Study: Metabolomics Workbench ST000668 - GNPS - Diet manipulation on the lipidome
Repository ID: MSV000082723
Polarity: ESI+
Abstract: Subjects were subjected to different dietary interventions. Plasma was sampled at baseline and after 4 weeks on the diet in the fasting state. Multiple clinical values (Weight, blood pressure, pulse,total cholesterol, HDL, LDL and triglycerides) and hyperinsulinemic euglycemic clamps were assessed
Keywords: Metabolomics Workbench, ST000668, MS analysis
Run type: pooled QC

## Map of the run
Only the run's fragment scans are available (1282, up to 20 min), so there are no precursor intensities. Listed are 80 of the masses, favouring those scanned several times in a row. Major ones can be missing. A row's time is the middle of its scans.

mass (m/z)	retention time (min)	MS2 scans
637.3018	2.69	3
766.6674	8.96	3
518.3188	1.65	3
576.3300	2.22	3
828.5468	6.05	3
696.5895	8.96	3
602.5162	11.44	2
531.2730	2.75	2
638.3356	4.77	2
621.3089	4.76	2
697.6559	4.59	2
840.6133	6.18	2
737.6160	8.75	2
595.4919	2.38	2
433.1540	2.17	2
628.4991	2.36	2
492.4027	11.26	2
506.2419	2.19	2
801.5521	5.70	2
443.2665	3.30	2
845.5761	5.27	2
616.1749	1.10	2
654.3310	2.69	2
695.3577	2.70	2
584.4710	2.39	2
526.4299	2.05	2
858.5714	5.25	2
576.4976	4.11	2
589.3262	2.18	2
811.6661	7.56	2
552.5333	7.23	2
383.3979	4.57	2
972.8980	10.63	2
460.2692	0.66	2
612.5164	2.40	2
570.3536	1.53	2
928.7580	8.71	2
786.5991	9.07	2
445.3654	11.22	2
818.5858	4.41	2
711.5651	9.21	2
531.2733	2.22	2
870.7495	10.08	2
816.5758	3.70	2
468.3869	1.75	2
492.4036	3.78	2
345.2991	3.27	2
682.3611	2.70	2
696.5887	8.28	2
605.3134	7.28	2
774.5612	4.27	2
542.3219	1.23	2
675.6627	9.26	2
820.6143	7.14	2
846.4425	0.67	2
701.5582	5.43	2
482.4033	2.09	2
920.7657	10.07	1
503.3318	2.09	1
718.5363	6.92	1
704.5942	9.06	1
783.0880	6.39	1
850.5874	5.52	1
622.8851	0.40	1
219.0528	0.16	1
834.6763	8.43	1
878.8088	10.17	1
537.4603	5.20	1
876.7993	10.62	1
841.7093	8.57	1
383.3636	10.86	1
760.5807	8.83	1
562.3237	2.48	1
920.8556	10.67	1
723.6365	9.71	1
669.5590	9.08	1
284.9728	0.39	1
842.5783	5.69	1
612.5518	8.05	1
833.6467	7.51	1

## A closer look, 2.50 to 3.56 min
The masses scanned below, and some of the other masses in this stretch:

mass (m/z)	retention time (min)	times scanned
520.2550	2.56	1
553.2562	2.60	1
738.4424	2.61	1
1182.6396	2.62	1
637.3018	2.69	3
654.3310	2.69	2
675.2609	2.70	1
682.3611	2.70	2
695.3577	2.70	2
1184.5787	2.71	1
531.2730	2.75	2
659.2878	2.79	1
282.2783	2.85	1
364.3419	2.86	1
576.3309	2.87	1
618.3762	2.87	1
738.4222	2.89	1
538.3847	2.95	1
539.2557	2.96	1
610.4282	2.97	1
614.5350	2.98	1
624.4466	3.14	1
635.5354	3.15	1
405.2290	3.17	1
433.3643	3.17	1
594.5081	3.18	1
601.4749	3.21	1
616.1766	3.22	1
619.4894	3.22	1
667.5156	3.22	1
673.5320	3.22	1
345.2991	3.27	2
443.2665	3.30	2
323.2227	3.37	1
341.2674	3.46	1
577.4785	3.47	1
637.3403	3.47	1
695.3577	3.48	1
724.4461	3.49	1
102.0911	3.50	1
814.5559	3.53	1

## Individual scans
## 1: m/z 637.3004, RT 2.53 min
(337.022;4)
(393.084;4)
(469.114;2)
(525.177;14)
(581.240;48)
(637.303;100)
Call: Tentative composition C33H51O8P2+. This ion alone may not settle the call.
Peak formulas, by exact mass: m/z 637.303 C33H51O8P2+ precursor; m/z 581.240 C29H43O8P2+ (C4H8 lost); m/z 525.177 C25H35O8P2+; m/z 469.114 C21H27O8P2+; m/z 393.084 C15H23O8P2+

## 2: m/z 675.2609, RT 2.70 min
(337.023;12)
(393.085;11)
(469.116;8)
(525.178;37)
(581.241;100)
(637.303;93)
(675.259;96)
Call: Tentative composition C33H50KO8P2+. This ion alone may not settle the call.

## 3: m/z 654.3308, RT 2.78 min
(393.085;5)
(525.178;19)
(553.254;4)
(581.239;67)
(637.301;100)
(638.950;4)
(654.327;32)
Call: Tentatively CC(C)(C)c1ccc(OP2(=O)OCC3(CO2)COP(=O)(Oc2ccc(C(C)(C)C)cc2C(C)(C)C)OC3)c(C(C)(C)C)c1 (C33H50O8P2, [M+NH4]+).
Peak formulas, by exact mass: m/z 654.327 C33H54NO8P2+ precursor; m/z 637.301 C33H51O8P2+ (NH3 lost); m/z 581.239 C29H43O8P2+ (C4H11N lost); m/z 525.178 C25H35O8P2+; m/z 393.085 C15H23O8P2+
Structure candidates for C33H50O8P2 [M+NH4]+, most likely first: CC(C)(C)c1ccc(OP2(=O)OCC3(CO2)COP(=O)(Oc2ccc(C(C)(C)C)cc2C(C)(C)C)OC3)c(C(C)(C)C)c1 0.63; something else 0.37

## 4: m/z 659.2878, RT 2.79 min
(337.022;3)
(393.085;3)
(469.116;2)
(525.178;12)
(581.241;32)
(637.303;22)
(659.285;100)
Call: Tentative composition C33H50NaO8P2+.
Structure candidates for C33H50O8P2 [M+Na]+, most likely first: CC(C)(C)c1ccc(OP2(=O)OCC3(CO2)COP(=O)(Oc2ccc(C(C)(C)C)cc2C(C)(C)C)OC3)c(C(C)(C)C)c1 0.48; something else 0.52

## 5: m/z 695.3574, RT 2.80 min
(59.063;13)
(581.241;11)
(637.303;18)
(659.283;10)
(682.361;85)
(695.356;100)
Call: Tentative composition C35H57N2O8P2+. This ion alone may not settle the call.

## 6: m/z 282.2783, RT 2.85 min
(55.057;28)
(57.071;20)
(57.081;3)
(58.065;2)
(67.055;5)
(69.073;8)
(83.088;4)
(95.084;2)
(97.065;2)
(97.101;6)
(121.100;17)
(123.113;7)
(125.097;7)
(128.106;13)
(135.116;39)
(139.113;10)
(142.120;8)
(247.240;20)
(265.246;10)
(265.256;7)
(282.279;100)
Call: A weak lead: FA 18:1 amide, C18H35NO, [M+H]+.
Peak formulas, by exact mass: m/z 282.279 C18H36NO+ precursor; m/z 247.240 C18H31+ (H2O + NH3 lost); m/z 135.116 C10H15+; m/z 128.106 C7H14NO+; m/z 125.097 C8H13O+; m/z 121.100 C9H13+; m/z 97.101 C7H13+; m/z 97.065 C6H9O+; m/z 67.055 C5H7+; m/z 58.065 C3H8N+; m/z 57.071 C4H9+

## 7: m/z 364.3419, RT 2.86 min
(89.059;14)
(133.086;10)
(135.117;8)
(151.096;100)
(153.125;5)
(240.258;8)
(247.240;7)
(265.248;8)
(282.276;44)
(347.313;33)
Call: Ion formula C20H46NO4+; adduct and structure open. Likely class: Organooxygen compounds.
Peak formulas, by exact mass: m/z 347.313 C20H43O4+ (NH3 lost); m/z 282.276 C18H36NO+; m/z 247.240 C18H31+; m/z 151.096 C6H15O4+; m/z 135.117 C10H15+

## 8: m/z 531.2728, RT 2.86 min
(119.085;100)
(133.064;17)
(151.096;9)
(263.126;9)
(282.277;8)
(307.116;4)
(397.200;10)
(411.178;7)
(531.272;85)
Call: Tentative composition C33H39O6+. This ion alone may not settle the call.
Peak formulas, by exact mass: m/z 531.272 C33H39O6+ precursor; m/z 411.178 C24H27O6+; m/z 397.200 C24H29O5+; m/z 307.116 C16H19O6+; m/z 263.126 C15H19O4+; m/z 151.096 C6H15O4+; m/z 133.064 C9H9O+; m/z 119.085 C9H11+

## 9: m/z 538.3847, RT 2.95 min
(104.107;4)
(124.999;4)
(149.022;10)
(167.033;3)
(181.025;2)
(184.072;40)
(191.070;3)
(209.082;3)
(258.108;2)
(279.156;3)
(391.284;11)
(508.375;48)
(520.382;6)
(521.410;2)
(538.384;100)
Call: lysophosphatidylcholine; LPC 19:0; C27H56NO7P; [M+H]+.
Peak formulas, by exact mass: m/z 538.384 C27H57NO7P+ precursor; m/z 508.375 C26H55NO6P+ (CH2O lost); m/z 391.284 C24H39O4+; m/z 258.108 C8H21NO6P+; m/z 209.082 C11H13O4+; m/z 191.070 C11H11O3+; m/z 184.072 C5H15NO4P+; m/z 181.025 C5H10O5P+; m/z 167.033 C8H7O4+; m/z 149.022 C8H5O3+; m/z 124.999 C2H6O4P+; m/z 104.107 C5H14NO+

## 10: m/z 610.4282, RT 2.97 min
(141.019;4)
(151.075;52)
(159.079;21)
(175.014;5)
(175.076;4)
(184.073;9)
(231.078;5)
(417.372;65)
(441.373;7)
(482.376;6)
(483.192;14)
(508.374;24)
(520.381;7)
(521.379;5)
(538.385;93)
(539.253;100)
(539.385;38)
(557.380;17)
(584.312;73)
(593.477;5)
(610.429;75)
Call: Ion formula C34H60NO8+; adduct and structure open. Likely class: Prenol lipids.
Peak formulas, by exact mass: m/z 610.429 C34H60NO8+ precursor; m/z 557.380 C34H53O6+ (2 H2O + NH3 lost); m/z 521.379 C31H53O6+ (C3H7NO2 lost); m/z 441.373 C30H49O2+; m/z 417.372 C28H49O2+; m/z 175.076 C11H11O2+; m/z 159.079 C11H11O+; m/z 151.075 C9H11O2+; m/z 141.019 C6H5O4+

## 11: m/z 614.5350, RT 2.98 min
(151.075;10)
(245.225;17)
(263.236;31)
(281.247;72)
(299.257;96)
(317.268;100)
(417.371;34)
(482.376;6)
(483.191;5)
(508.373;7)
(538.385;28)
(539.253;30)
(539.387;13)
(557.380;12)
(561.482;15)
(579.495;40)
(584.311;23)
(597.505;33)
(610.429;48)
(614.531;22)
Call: Ion formula C36H72NO6+; adduct and structure open.
Peak formulas, by exact mass: m/z 614.531 C36H72NO6+ precursor; m/z 597.505 C36H69O6+ (NH3 lost); m/z 579.495 C36H67O5+ (H2O + NH3 lost); m/z 317.268 C18H37O4+; m/z 299.257 C18H35O3+; m/z 281.247 C18H33O2+; m/z 263.236 C18H31O+; m/z 245.225 C18H29+; m/z 151.075 C9H11O2+

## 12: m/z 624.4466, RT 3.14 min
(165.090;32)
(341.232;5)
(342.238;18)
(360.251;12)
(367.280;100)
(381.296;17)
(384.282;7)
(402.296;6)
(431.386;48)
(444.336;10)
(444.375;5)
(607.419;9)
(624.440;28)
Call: Ion C35H62NO8+, likely [M+NH4]+ of C35H58O8; structure open. Likely class: Prenol lipids.
Peak formulas, by exact mass: m/z 624.440 C35H62NO8+ precursor; m/z 607.419 C35H59O8+ (NH3 lost); m/z 431.386 C29H51O2+; m/z 381.296 C23H41O4+; m/z 367.280 C22H39O4+; m/z 360.251 C22H34NO3+; m/z 341.232 C19H33O5+; m/z 165.090 C10H13O2+
Structure candidates for C35H58O8 [M+NH4]+, most likely first: Cc1c(C)c2c(c(C)c1OC1OC(C(=O)O)C(O)C(O)C1O)CCC(C)(CCCC(C)CCCC(C)CCCC(C)C)O2 (in silico) 0.20; something else 0.80

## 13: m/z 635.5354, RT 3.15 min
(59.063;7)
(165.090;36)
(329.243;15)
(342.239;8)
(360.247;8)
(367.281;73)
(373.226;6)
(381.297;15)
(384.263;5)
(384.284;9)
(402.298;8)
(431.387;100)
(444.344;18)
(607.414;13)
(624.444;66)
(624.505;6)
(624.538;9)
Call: Tentative composition C38H71N2O5+. This ion alone may not settle the call.
Peak formulas, by exact mass: m/z 381.297 C23H41O4+; m/z 367.281 C22H39O4+; m/z 329.243 C17H33N2O4+; m/z 165.090 C10H13O2+

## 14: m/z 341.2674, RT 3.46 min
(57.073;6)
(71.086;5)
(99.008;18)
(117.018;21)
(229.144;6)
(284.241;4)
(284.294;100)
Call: Ion C20H37O4+, likely [M+H]+ of C20H36O4; structure open. Some main peaks are unassigned, so the spectrum may be mixed.

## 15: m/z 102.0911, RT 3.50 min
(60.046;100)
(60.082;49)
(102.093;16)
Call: Tentative composition C5H12NO+. A better scan would help confirm this.

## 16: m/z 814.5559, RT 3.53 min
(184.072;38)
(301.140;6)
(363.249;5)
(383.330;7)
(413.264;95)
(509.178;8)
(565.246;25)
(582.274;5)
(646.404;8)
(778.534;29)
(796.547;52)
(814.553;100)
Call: Tentative composition C44H81NO10P+.
Peak formulas, by exact mass: m/z 814.553 C44H81NO10P+ precursor; m/z 796.547 C44H79NO9P+ (H2O lost); m/z 778.534 C44H77NO8P+ (2 H2O lost); m/z 646.404 C33H61NO9P+; m/z 413.264 C19H42O7P+; m/z 383.330 C27H43O+; m/z 184.072 C5H15NO4P+

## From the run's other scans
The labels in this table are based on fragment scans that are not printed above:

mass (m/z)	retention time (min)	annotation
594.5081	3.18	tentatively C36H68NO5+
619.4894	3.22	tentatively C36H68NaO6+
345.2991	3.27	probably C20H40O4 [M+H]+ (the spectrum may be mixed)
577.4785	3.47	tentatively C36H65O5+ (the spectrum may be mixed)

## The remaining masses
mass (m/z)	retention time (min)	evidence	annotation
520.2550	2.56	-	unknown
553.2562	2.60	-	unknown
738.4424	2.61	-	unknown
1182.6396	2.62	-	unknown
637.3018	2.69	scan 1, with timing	probably [M+H]+ of the molecule that gives 654.3310 (C33H50O8P2), usually a lab contaminant
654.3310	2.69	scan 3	tentatively CC(C)(C)c1ccc(OP2(=O)OCC3(CO2)COP(=O)(Oc2ccc(C(C)(C)C)cc2C(C)(C)C)OC3)c(C(C)(C)C)c1, C33H50O8P2 [M+NH4]+, usually a lab contaminant
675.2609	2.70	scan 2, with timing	probably [M+K]+ of the molecule that gives 654.3310 (C33H50O8P2), usually a lab contaminant
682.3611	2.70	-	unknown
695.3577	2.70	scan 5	tentatively C35H57N2O8P2+
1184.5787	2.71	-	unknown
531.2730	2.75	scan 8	tentatively C33H39O6+
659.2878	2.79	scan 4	tentatively C33H50NaO8P2+
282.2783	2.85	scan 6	tentatively FA 18:1 amide, C18H35NO [M+H]+, usually a lab contaminant
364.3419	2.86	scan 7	C20H46NO4+
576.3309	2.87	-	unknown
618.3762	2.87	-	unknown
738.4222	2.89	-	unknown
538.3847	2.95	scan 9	LPC 19:0, C27H56NO7P [M+H]+
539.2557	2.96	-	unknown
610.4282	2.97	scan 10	C34H60NO8+
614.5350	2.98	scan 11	C36H72NO6+
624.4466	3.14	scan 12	probably C35H58O8 [M+NH4]+
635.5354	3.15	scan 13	tentatively C38H71N2O5+
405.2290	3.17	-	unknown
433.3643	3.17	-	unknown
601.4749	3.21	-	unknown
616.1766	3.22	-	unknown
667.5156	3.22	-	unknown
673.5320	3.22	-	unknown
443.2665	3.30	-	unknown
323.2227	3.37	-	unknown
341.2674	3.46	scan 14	probably C20H36O4 [M+H]+ (the spectrum may be mixed)
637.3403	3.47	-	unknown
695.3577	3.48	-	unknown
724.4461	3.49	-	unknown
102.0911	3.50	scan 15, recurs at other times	tentatively C5H12NO+ (perhaps background, or a peak's tail)
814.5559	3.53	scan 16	tentatively C44H81NO10P+

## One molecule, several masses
- At 2.69 min, 3 masses probably come from one molecule, tentatively CC(C)(C)c1ccc(OP2(=O)OCC3(CO2)COP(=O)(Oc2ccc(C(C)(C)C)cc2C(C)(C)C)OC3)c(C(C)(C)C)c1 (C33H50O8P2), usually a lab contaminant: 654.3310 [M+NH4]+, 637.3018 [M+H]+ and 675.2609 [M+K]+.